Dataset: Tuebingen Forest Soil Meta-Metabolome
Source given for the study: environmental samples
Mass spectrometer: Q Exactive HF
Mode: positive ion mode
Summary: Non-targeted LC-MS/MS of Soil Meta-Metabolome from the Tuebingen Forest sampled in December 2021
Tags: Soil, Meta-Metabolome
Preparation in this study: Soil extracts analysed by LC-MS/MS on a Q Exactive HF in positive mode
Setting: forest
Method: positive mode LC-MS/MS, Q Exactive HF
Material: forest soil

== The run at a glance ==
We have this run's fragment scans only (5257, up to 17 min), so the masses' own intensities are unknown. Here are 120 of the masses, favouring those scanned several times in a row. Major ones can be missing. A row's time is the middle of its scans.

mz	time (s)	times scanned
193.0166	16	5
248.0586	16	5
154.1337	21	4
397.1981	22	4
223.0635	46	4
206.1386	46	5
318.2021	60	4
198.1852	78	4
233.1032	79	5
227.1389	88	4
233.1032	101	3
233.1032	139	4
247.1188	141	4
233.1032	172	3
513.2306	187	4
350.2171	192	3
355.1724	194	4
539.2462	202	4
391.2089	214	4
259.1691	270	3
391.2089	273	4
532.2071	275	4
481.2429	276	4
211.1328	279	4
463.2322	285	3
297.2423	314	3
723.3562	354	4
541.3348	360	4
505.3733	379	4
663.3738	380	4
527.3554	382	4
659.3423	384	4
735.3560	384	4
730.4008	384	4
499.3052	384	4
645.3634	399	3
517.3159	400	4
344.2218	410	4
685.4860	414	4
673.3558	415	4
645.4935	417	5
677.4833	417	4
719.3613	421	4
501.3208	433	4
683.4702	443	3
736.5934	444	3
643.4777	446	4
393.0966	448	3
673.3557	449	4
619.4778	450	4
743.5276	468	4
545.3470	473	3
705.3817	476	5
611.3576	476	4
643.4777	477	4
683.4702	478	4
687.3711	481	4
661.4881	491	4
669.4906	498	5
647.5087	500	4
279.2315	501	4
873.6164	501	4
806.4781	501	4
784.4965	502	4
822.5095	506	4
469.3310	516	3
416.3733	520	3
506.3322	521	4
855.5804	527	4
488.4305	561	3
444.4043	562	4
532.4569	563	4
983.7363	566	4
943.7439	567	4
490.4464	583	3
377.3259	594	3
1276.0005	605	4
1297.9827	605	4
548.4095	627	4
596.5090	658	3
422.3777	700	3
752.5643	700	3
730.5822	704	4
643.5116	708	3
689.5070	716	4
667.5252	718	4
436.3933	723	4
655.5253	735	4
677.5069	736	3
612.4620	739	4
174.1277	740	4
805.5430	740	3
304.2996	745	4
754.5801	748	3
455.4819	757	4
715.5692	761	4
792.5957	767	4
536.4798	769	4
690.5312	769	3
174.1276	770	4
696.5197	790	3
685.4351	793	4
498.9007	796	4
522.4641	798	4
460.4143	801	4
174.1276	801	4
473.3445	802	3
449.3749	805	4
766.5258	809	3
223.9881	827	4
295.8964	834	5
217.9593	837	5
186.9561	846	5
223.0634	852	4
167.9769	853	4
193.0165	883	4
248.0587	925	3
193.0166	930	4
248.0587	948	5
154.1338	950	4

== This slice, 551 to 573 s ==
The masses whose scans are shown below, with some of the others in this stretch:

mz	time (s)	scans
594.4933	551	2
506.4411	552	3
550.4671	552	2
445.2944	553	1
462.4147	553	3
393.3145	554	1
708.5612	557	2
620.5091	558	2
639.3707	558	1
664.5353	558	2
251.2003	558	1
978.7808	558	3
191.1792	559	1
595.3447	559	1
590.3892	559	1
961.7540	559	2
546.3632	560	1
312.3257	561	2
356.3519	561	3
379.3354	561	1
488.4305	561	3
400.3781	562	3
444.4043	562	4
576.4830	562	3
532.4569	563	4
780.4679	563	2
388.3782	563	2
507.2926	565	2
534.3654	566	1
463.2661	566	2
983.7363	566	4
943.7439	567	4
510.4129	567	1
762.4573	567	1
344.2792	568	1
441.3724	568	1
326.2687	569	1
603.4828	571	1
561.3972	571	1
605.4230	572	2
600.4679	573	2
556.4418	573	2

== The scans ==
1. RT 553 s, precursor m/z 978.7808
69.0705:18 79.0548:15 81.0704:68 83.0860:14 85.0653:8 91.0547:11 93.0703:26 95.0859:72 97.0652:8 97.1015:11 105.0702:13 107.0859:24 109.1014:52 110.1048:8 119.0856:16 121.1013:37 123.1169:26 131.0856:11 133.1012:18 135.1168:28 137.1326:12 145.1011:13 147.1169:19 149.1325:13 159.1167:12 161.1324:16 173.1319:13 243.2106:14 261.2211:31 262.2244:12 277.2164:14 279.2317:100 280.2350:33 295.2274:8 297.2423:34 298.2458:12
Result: Fragments with one fitting formula: 161.1324 C12H17+, 149.1325 C11H17+, 137.1326 C10H17+, 119.0856 C9H11+, 109.1014 C8H13+, 107.0859 C8H11+, 105.0702 C8H9+, 97.1015 C7H13+, 97.0652 C6H9O+, 95.0859 C7H11+, 93.0703 C7H9+, 91.0547 C7H7+, 85.0653 C5H9O+, 83.0860 C6H11+, 81.0704 C6H9+, 79.0548 C6H7+. Formula: undetermined. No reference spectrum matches.

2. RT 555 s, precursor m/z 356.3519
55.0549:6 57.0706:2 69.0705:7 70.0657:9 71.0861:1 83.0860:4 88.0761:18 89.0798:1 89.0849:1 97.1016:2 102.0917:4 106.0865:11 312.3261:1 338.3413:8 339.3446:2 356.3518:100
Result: Likely n-oleyldiethanolamine, CCCCCCCCC=CCCCCCCCCN(CCO)CCO or a close isomer (C22H45NO2, [M+H]+).
Assigned peaks: m/z 55.0549 C4H7+; m/z 57.0706 C4H9+; m/z 69.0705 C5H9+; m/z 70.0657 C4H8N+; m/z 71.0861 C5H11+; m/z 83.0860 C6H11+; m/z 88.0761 C4H10NO+; m/z 97.1016 C7H13+; m/z 102.0917 C5H12NO+; m/z 106.0865 C4H12NO2+; m/z 312.3261 C20H42NO+ loss of C2H4O; m/z 338.3413 C22H44NO+ loss of H2O; m/z 356.3518 precursor

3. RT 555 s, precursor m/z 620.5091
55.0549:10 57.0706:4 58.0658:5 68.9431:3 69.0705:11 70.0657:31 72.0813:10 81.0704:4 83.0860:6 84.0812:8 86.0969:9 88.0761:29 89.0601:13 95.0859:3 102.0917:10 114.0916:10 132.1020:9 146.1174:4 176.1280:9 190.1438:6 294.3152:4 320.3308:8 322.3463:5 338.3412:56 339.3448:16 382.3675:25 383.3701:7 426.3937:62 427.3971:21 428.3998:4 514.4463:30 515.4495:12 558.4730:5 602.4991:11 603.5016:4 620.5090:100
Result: Losses from the precursor: H2O to 602.4991. Fragments with one fitting formula: 146.1174 C7H16NO2+, 132.1020 C6H14NO2+, 114.0916 C6H12NO+, 102.0917 C5H12NO+, 95.0859 C7H11+, 89.0601 C4H9O2+, 88.0761 C4H10NO+, 86.0969 C5H12N+, 84.0812 C5H10N+, 83.0860 C6H11+. Formula: undetermined. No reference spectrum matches.

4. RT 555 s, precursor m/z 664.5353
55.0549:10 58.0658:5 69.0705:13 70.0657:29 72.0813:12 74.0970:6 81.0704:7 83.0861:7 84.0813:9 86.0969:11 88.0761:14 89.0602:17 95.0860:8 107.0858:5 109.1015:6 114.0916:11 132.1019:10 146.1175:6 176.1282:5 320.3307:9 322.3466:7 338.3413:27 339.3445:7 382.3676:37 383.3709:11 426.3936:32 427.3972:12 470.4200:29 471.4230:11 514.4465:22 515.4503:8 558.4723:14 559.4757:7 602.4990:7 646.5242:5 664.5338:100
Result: Best formula C36H73NO9 as [M+H]+; not identified further.
Assigned peaks: m/z 55.0549 C4H7+; m/z 58.0658 C3H8N+; m/z 69.0705 C5H9+; m/z 70.0657 C4H8N+; m/z 72.0813 C4H10N+; m/z 74.0970 C4H12N+; m/z 81.0704 C6H9+; m/z 83.0861 C6H11+; m/z 84.0813 C5H10N+; m/z 86.0969 C5H12N+; m/z 88.0761 C4H10NO+; m/z 95.0860 C7H11+; m/z 107.0858 C8H11+; m/z 109.1015 C8H13+; m/z 114.0916 C6H12NO+; m/z 132.1019 C6H14NO2+; m/z 146.1175 C7H16NO2+; m/z 176.1282 C8H18NO3+; m/z 320.3307 C22H42N+; m/z 322.3466 C22H44N+; m/z 338.3413 C22H44NO+; m/z 382.3676 C24H48NO2+; m/z 426.3936 C26H52NO3+; m/z 470.4200 C28H56NO4+ loss of C8H18O5; m/z 514.4465 C30H60NO5+ loss of C6H14O4; m/z 558.4723 C32H64NO6+ loss of C4H10O3; m/z 602.4990 C34H68NO7+ loss of C2H6O2; m/z 646.5242 C36H72NO8+ loss of H2O; m/z 664.5338 precursor

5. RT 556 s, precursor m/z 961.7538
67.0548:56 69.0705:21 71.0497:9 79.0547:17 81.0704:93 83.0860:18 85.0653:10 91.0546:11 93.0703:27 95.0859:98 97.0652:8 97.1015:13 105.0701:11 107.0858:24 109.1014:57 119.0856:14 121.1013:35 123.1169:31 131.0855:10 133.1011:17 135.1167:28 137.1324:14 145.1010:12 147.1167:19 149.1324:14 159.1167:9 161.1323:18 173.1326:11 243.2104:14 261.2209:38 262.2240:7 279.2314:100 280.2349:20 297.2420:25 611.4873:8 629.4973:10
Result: Fragments with one fitting formula: 173.1326 C13H17+, 161.1323 C12H17+, 149.1324 C11H17+, 137.1324 C10H17+, 119.0856 C9H11+, 109.1014 C8H13+, 107.0858 C8H11+, 105.0701 C8H9+, 97.1015 C7H13+, 97.0652 C6H9O+, 95.0859 C7H11+, 93.0703 C7H9+, 91.0546 C7H7+, 85.0653 C5H9O+, 83.0860 C6H11+, 81.0704 C6H9+, 79.0547 C6H7+. Formula: undetermined. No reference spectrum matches.

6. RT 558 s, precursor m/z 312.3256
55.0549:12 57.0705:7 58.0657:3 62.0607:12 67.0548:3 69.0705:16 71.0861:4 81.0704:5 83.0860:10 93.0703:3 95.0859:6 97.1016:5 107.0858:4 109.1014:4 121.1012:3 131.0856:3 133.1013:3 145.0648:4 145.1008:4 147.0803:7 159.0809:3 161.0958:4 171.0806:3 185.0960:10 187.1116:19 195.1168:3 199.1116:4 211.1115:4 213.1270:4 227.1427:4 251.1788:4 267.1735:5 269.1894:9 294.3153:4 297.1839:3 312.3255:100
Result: Best ion formula, uncertain: C20H42NO+. This ion alone may not settle the call.

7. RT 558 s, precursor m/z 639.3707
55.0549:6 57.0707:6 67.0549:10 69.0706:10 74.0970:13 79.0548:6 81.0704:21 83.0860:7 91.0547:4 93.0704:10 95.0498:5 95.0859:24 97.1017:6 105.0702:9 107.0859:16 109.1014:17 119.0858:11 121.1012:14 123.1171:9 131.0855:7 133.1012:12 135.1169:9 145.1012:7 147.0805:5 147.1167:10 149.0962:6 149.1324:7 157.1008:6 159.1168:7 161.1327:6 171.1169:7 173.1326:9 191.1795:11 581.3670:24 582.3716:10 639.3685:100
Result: Fragments with one fitting formula: 173.1326 C13H17+, 171.1169 C13H15+, 161.1327 C12H17+, 149.1324 C11H17+, 149.0962 C10H13O+, 119.0858 C9H11+, 109.1014 C8H13+, 107.0859 C8H11+, 105.0702 C8H9+, 97.1017 C7H13+, 95.0859 C7H11+, 93.0704 C7H9+, 91.0547 C7H7+, 83.0860 C6H11+, 81.0704 C6H9+. Formula: undetermined. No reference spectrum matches.

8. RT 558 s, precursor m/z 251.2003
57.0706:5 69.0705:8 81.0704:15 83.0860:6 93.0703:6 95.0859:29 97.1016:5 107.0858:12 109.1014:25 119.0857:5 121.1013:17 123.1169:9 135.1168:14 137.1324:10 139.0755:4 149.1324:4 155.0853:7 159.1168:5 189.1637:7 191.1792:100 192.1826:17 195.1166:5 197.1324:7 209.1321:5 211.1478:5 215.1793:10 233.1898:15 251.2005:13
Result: Likely formula C16H26O2 ([M+H]+, ion C16H27O2+).
Structure candidates for C16H26O2 [M+H]+, most likely first: Sclareolide, CC1(C)CCCC2(C)C1CCC1(C)OC(=O)CC12, p=0.38; CC1CCC2C(C)(C)CCCC23CC(=O)OC13C, p=0.04; CC1CC2C(C)(C)CCCC2(C)C2CC(=O)OC12, p=0.04; CC1CCCC2(C)C1CCC(C)C21CCC(=O)O1, p=0.03; none of these, p=0.51
Assigned peaks: m/z 57.0706 C4H9+ loss of C12H18O2; m/z 69.0705 C5H9+ loss of C11H18O2; m/z 81.0704 C6H9+ loss of C10H18O2; m/z 83.0860 C6H11+ loss of C10H16O2; m/z 93.0703 C7H9+ loss of C9H18O2; m/z 95.0859 C7H11+ loss of C9H16O2; m/z 97.1016 C7H13+ loss of C9H14O2; m/z 107.0858 C8H11+ loss of C8H16O2; m/z 109.1014 C8H13+ loss of C8H14O2; m/z 119.0857 C9H11+ loss of C7H16O2; m/z 137.1324 C10H17+ loss of C6H10O2; m/z 139.0755 C8H11O2+ loss of C8H16; m/z 149.1324 C11H17+ loss of C5H10O2; m/z 189.1637 C14H21+ loss of C2H6O2; m/z 191.1792 C14H23+ loss of C2H4O2; m/z 215.1793 C16H23+ loss of 2 H2O; m/z 233.1898 C16H25O+ loss of H2O; m/z 251.2005 precursor

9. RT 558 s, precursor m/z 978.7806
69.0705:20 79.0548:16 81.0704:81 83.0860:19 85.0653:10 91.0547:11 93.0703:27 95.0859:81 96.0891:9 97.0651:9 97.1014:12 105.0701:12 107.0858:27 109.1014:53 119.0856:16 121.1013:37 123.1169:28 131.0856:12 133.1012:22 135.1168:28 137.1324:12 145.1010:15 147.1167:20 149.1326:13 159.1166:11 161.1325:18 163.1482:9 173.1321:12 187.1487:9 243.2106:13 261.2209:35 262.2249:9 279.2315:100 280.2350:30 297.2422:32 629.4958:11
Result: Fragments with one fitting formula: 163.1482 C12H19+, 161.1325 C12H17+, 149.1326 C11H17+, 137.1324 C10H17+, 119.0856 C9H11+, 109.1014 C8H13+, 107.0858 C8H11+, 105.0701 C8H9+, 97.1014 C7H13+, 97.0651 C6H9O+, 95.0859 C7H11+, 93.0703 C7H9+, 91.0547 C7H7+, 85.0653 C5H9O+, 83.0860 C6H11+, 81.0704 C6H9+, 79.0548 C6H7+. Formula: undetermined. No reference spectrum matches.

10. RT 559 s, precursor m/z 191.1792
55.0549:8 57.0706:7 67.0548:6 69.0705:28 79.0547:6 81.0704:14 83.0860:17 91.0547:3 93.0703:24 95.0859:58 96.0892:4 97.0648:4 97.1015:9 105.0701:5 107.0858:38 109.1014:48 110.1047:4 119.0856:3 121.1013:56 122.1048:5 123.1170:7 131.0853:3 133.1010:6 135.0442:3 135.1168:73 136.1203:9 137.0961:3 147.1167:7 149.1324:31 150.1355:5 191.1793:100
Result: Ion formula C14H23+; adduct and structure open.
Assigned peaks: m/z 55.0549 C4H7+ loss of C10H16; m/z 57.0706 C4H9+ loss of C10H14; m/z 67.0548 C5H7+ loss of C9H16; m/z 69.0705 C5H9+ loss of C9H14; m/z 79.0547 C6H7+ loss of C8H16; m/z 81.0704 C6H9+ loss of C8H14; m/z 83.0860 C6H11+ loss of C8H12; m/z 91.0547 C7H7+ loss of C7H16; m/z 93.0703 C7H9+ loss of C7H14; m/z 95.0859 C7H11+ loss of C7H12; m/z 97.1015 C7H13+ loss of C7H10; m/z 105.0701 C8H9+ loss of C6H14; m/z 107.0858 C8H11+ loss of C6H12; m/z 109.1014 C8H13+ loss of C6H10; m/z 119.0856 C9H11+ loss of C5H12; m/z 149.1324 C11H17+ loss of C3H6; m/z 191.1793 precursor

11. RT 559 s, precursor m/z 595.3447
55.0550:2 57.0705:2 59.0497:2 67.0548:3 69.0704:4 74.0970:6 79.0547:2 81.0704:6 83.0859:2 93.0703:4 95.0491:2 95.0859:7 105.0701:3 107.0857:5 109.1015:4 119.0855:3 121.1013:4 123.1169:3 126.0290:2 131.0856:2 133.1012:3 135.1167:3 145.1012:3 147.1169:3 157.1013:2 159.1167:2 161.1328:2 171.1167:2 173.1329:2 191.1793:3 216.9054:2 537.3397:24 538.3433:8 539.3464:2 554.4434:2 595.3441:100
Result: Fragments with one fitting formula: 173.1329 C13H17+, 171.1167 C13H15+, 161.1328 C12H17+, 157.1013 C12H13+, 119.0855 C9H11+, 109.1015 C8H13+, 107.0857 C8H11+, 105.0701 C8H9+, 95.0859 C7H11+, 95.0491 C6H7O+, 93.0703 C7H9+, 83.0859 C6H11+, 81.0704 C6H9+, 79.0547 C6H7+, 74.0970 C4H12N+. Formula: undetermined. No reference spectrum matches.

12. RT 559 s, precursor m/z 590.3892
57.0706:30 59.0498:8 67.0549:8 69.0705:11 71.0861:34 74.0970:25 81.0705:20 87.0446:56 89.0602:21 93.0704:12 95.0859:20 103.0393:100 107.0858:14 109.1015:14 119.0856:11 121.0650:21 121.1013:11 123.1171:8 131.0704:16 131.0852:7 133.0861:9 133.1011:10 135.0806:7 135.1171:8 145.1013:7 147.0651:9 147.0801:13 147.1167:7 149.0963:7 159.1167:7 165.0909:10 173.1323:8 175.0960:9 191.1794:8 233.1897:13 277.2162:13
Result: Best ion formula, uncertain: C30H56NO10+. The call may need more than this one scan.
Assigned peaks: m/z 57.0706 C4H9+; m/z 59.0498 C3H7O+; m/z 67.0549 C5H7+; m/z 69.0705 C5H9+; m/z 71.0861 C5H11+; m/z 81.0705 C6H9+; m/z 87.0446 C4H7O2+; m/z 89.0602 C4H9O2+; m/z 93.0704 C7H9+; m/z 95.0859 C7H11+; m/z 103.0393 C4H7O3+; m/z 107.0858 C8H11+; m/z 109.1015 C8H13+; m/z 119.0856 C9H11+; m/z 121.0650 C8H9O+; m/z 131.0704 C6H11O3+; m/z 135.0806 C9H11O+; m/z 147.0651 C6H11O4+; m/z 147.0801 C10H11O+; m/z 149.0963 C10H13O+; m/z 165.0909 C10H13O2+; m/z 173.1323 C13H17+; m/z 175.0960 C8H15O4+; m/z 191.1794 C14H23+; m/z 233.1897 C16H25O+; m/z 277.2162 C18H29O2+

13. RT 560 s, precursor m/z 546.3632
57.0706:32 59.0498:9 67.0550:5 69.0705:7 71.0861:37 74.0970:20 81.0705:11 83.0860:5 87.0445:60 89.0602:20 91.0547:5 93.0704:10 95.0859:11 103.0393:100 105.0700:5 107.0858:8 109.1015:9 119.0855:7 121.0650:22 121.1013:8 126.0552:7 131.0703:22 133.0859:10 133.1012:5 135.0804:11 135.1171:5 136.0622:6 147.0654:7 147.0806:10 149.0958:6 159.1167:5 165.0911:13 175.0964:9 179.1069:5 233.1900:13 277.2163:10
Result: Ion formula C28H52NO9+; adduct and structure open.
Assigned peaks: m/z 57.0706 C4H9+; m/z 59.0498 C3H7O+; m/z 67.0550 C5H7+; m/z 69.0705 C5H9+; m/z 71.0861 C5H11+; m/z 81.0705 C6H9+; m/z 83.0860 C6H11+; m/z 87.0445 C4H7O2+; m/z 89.0602 C4H9O2+; m/z 91.0547 C7H7+; m/z 93.0704 C7H9+; m/z 95.0859 C7H11+; m/z 103.0393 C4H7O3+; m/z 105.0700 C8H9+; m/z 107.0858 C8H11+; m/z 109.1015 C8H13+; m/z 119.0855 C9H11+; m/z 121.0650 C8H9O+; m/z 131.0703 C6H11O3+; m/z 135.0804 C9H11O+; m/z 147.0654 C6H11O4+; m/z 147.0806 C10H11O+; m/z 149.0958 C10H13O+; m/z 165.0911 C10H13O2+; m/z 175.0964 C8H15O4+; m/z 179.1069 C11H15O2+; m/z 233.1900 C16H25O+; m/z 277.2163 C18H29O2+

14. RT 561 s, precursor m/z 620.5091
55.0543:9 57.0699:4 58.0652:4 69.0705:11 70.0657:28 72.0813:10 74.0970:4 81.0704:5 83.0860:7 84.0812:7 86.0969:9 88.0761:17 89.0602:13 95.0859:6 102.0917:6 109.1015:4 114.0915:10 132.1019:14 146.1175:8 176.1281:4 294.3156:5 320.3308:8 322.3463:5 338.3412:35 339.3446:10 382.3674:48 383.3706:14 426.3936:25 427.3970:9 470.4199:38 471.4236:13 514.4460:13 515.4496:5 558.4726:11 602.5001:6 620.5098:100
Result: Ion C34H70NO8+; neutral C34H69NO8, RDBE 1; structure open.
Assigned peaks: m/z 55.0543 C4H7+; m/z 57.0699 C4H9+; m/z 58.0652 C3H8N+; m/z 69.0705 C5H9+; m/z 70.0657 C4H8N+; m/z 72.0813 C4H10N+; m/z 74.0970 C4H12N+; m/z 81.0704 C6H9+; m/z 83.0860 C6H11+; m/z 84.0812 C5H10N+; m/z 86.0969 C5H12N+; m/z 88.0761 C4H10NO+; m/z 95.0859 C7H11+; m/z 102.0917 C5H12NO+; m/z 109.1015 C8H13+; m/z 114.0915 C6H12NO+; m/z 132.1019 C6H14NO2+; m/z 146.1175 C7H16NO2+; m/z 176.1281 C8H18NO3+; m/z 294.3156 C20H40N+; m/z 320.3308 C22H42N+; m/z 322.3463 C22H44N+; m/z 338.3412 C22H44NO+; m/z 382.3674 C24H48NO2+; m/z 426.3936 C26H52NO3+ loss of C8H18O5; m/z 470.4199 C28H56NO4+ loss of C6H14O4; m/z 514.4460 C30H60NO5+ loss of C4H10O3; m/z 558.4726 C32H64NO6+ loss of C2H6O2; m/z 602.5001 C34H68NO7+ loss of H2O; m/z 620.5098 precursor

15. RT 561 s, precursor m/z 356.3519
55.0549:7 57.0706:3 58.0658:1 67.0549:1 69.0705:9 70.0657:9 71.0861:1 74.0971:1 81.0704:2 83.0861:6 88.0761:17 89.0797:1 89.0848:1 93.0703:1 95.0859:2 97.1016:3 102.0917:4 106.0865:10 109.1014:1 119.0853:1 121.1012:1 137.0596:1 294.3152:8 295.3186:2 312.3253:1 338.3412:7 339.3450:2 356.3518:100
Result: [M+H]+ of C22H45NO2; a weak lead is n-oleyldiethanolamine, CCCCCCCCC=CCCCCCCCCN(CCO)CCO or something close to it.
Assigned peaks: m/z 55.0549 C4H7+; m/z 57.0706 C4H9+; m/z 58.0658 C3H8N+; m/z 67.0549 C5H7+; m/z 69.0705 C5H9+; m/z 70.0657 C4H8N+; m/z 71.0861 C5H11+; m/z 74.0971 C4H12N+; m/z 81.0704 C6H9+; m/z 83.0861 C6H11+; m/z 88.0761 C4H10NO+; m/z 93.0703 C7H9+; m/z 95.0859 C7H11+; m/z 97.1016 C7H13+; m/z 102.0917 C5H12NO+; m/z 106.0865 C4H12NO2+; m/z 109.1014 C8H13+; m/z 119.0853 C9H11+; m/z 294.3152 C20H40N+ loss of C2H6O2; m/z 338.3412 C22H44NO+ loss of H2O; m/z 356.3518 precursor

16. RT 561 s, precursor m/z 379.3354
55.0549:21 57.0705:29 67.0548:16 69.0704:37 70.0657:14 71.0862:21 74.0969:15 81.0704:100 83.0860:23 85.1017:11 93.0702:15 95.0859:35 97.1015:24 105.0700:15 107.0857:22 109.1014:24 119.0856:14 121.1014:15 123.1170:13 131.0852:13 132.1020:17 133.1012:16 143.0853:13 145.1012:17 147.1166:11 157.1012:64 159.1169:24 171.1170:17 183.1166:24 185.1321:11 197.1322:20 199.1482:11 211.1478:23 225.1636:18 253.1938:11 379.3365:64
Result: Fragments with one fitting formula: 171.1170 C13H15+, 157.1012 C12H13+, 143.0853 C11H11+, 132.1020 C6H14NO2+, 119.0856 C9H11+, 109.1014 C8H13+, 107.0857 C8H11+, 105.0700 C8H9+, 97.1015 C7H13+, 95.0859 C7H11+, 93.0702 C7H9+, 85.1017 C6H13+, 83.0860 C6H11+, 81.0704 C6H9+, 74.0969 C4H12N+. Formula: undetermined. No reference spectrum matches.

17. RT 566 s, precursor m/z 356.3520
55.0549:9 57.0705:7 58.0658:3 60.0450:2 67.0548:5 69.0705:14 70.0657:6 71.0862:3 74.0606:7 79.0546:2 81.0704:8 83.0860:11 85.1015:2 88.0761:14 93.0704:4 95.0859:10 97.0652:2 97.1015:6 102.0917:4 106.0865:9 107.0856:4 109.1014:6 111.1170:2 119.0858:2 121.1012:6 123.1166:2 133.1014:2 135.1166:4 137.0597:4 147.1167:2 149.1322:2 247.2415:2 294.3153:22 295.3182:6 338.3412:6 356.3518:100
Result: Ion formula C22H46NO2+; adduct and structure open.
Assigned peaks: m/z 55.0549 C4H7+; m/z 57.0705 C4H9+; m/z 67.0548 C5H7+; m/z 69.0705 C5H9+; m/z 71.0862 C5H11+; m/z 79.0546 C6H7+; m/z 81.0704 C6H9+; m/z 83.0860 C6H11+; m/z 85.1015 C6H13+; m/z 93.0704 C7H9+; m/z 95.0859 C7H11+; m/z 97.0652 C6H9O+; m/z 97.1015 C7H13+; m/z 107.0856 C8H11+; m/z 109.1014 C8H13+; m/z 111.1170 C8H15+; m/z 119.0858 C9H11+; m/z 149.1322 C11H17+; m/z 294.3153 C20H40N+ loss of C2H6O2; m/z 338.3412 C22H44NO+ loss of H2O; m/z 356.3518 precursor

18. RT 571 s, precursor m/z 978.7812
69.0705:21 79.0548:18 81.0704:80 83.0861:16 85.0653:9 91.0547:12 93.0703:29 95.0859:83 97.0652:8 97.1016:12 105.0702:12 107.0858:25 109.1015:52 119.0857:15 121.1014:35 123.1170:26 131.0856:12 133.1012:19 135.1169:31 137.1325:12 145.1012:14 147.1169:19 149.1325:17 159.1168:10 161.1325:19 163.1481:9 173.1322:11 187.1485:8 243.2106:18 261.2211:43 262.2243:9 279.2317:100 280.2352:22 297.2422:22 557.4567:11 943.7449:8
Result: Fragments with one fitting formula: 173.1322 C13H17+, 163.1481 C12H19+, 161.1325 C12H17+, 149.1325 C11H17+, 137.1325 C10H17+, 119.0857 C9H11+, 109.1015 C8H13+, 107.0858 C8H11+, 105.0702 C8H9+, 97.1016 C7H13+, 97.0652 C6H9O+, 95.0859 C7H11+, 93.0703 C7H9+, 91.0547 C7H7+, 85.0653 C5H9O+, 83.0861 C6H11+, 81.0704 C6H9+. Formula: undetermined. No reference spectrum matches.

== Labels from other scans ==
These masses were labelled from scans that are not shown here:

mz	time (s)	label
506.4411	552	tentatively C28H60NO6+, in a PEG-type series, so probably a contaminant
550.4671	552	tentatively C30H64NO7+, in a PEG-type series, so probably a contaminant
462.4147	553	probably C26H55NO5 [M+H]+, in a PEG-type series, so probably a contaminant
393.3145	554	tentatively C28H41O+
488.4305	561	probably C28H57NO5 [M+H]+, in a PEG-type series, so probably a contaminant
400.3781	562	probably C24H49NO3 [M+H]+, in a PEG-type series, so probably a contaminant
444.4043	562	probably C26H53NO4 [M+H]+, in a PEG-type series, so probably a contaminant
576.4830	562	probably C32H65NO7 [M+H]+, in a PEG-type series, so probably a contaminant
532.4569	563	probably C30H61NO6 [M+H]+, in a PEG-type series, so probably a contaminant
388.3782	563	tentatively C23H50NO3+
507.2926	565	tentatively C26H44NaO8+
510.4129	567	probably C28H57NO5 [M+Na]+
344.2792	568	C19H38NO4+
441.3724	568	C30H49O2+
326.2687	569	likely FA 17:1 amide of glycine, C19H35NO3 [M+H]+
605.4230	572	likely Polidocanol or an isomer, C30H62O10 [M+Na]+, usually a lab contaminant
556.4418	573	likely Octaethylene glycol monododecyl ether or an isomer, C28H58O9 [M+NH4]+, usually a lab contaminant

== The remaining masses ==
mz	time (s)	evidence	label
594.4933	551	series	likely a PEG-type polymer or detergent, in a series with steps of C2H4O
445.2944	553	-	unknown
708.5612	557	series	likely a PEG-type polymer or detergent, in a series with steps of C2H4O
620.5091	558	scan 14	C34H70NO8+, in a PEG-type series, so probably a contaminant
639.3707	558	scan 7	unknown
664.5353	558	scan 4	probably C36H73NO9 [M+H]+, in a PEG-type series, so probably a contaminant
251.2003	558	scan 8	probably C16H26O2 [M+H]+
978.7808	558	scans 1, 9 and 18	unknown
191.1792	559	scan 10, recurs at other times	C14H23+ (perhaps background, or a peak's tail)
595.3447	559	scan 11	unknown
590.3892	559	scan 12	tentatively C30H56NO10+
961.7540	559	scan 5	unknown
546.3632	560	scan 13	C28H52NO9+
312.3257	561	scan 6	tentatively C20H42NO+, in a PEG-type series, so probably a contaminant
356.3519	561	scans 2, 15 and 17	likely n-oleyldiethanolamine or an isomer, C22H45NO2 [M+H]+, usually a lab contaminant
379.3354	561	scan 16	unknown
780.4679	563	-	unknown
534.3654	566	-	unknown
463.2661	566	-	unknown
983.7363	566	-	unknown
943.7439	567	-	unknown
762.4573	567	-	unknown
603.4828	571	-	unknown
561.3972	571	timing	probably [M+Na]+ of the molecule that gives 556.4418 (likely Octaethylene glycol monododecyl ether or an isomer), usually a lab contaminant
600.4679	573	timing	probably [M+NH4]+ of the molecule that gives 605.4230 (likely Polidocanol or an isomer), usually a lab contaminant

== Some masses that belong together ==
- At 572 s, 2 masses probably come from one molecule, likely Polidocanol or an isomer (C30H62O10), usually a lab contaminant: 605.4230 [M+Na]+ and 600.4679 [M+NH4]+.
- At 573 s, 2 masses probably come from one molecule, likely Octaethylene glycol monododecyl ether or an isomer (C28H58O9), usually a lab contaminant: 556.4418 [M+NH4]+ and 561.3972 [M+Na]+.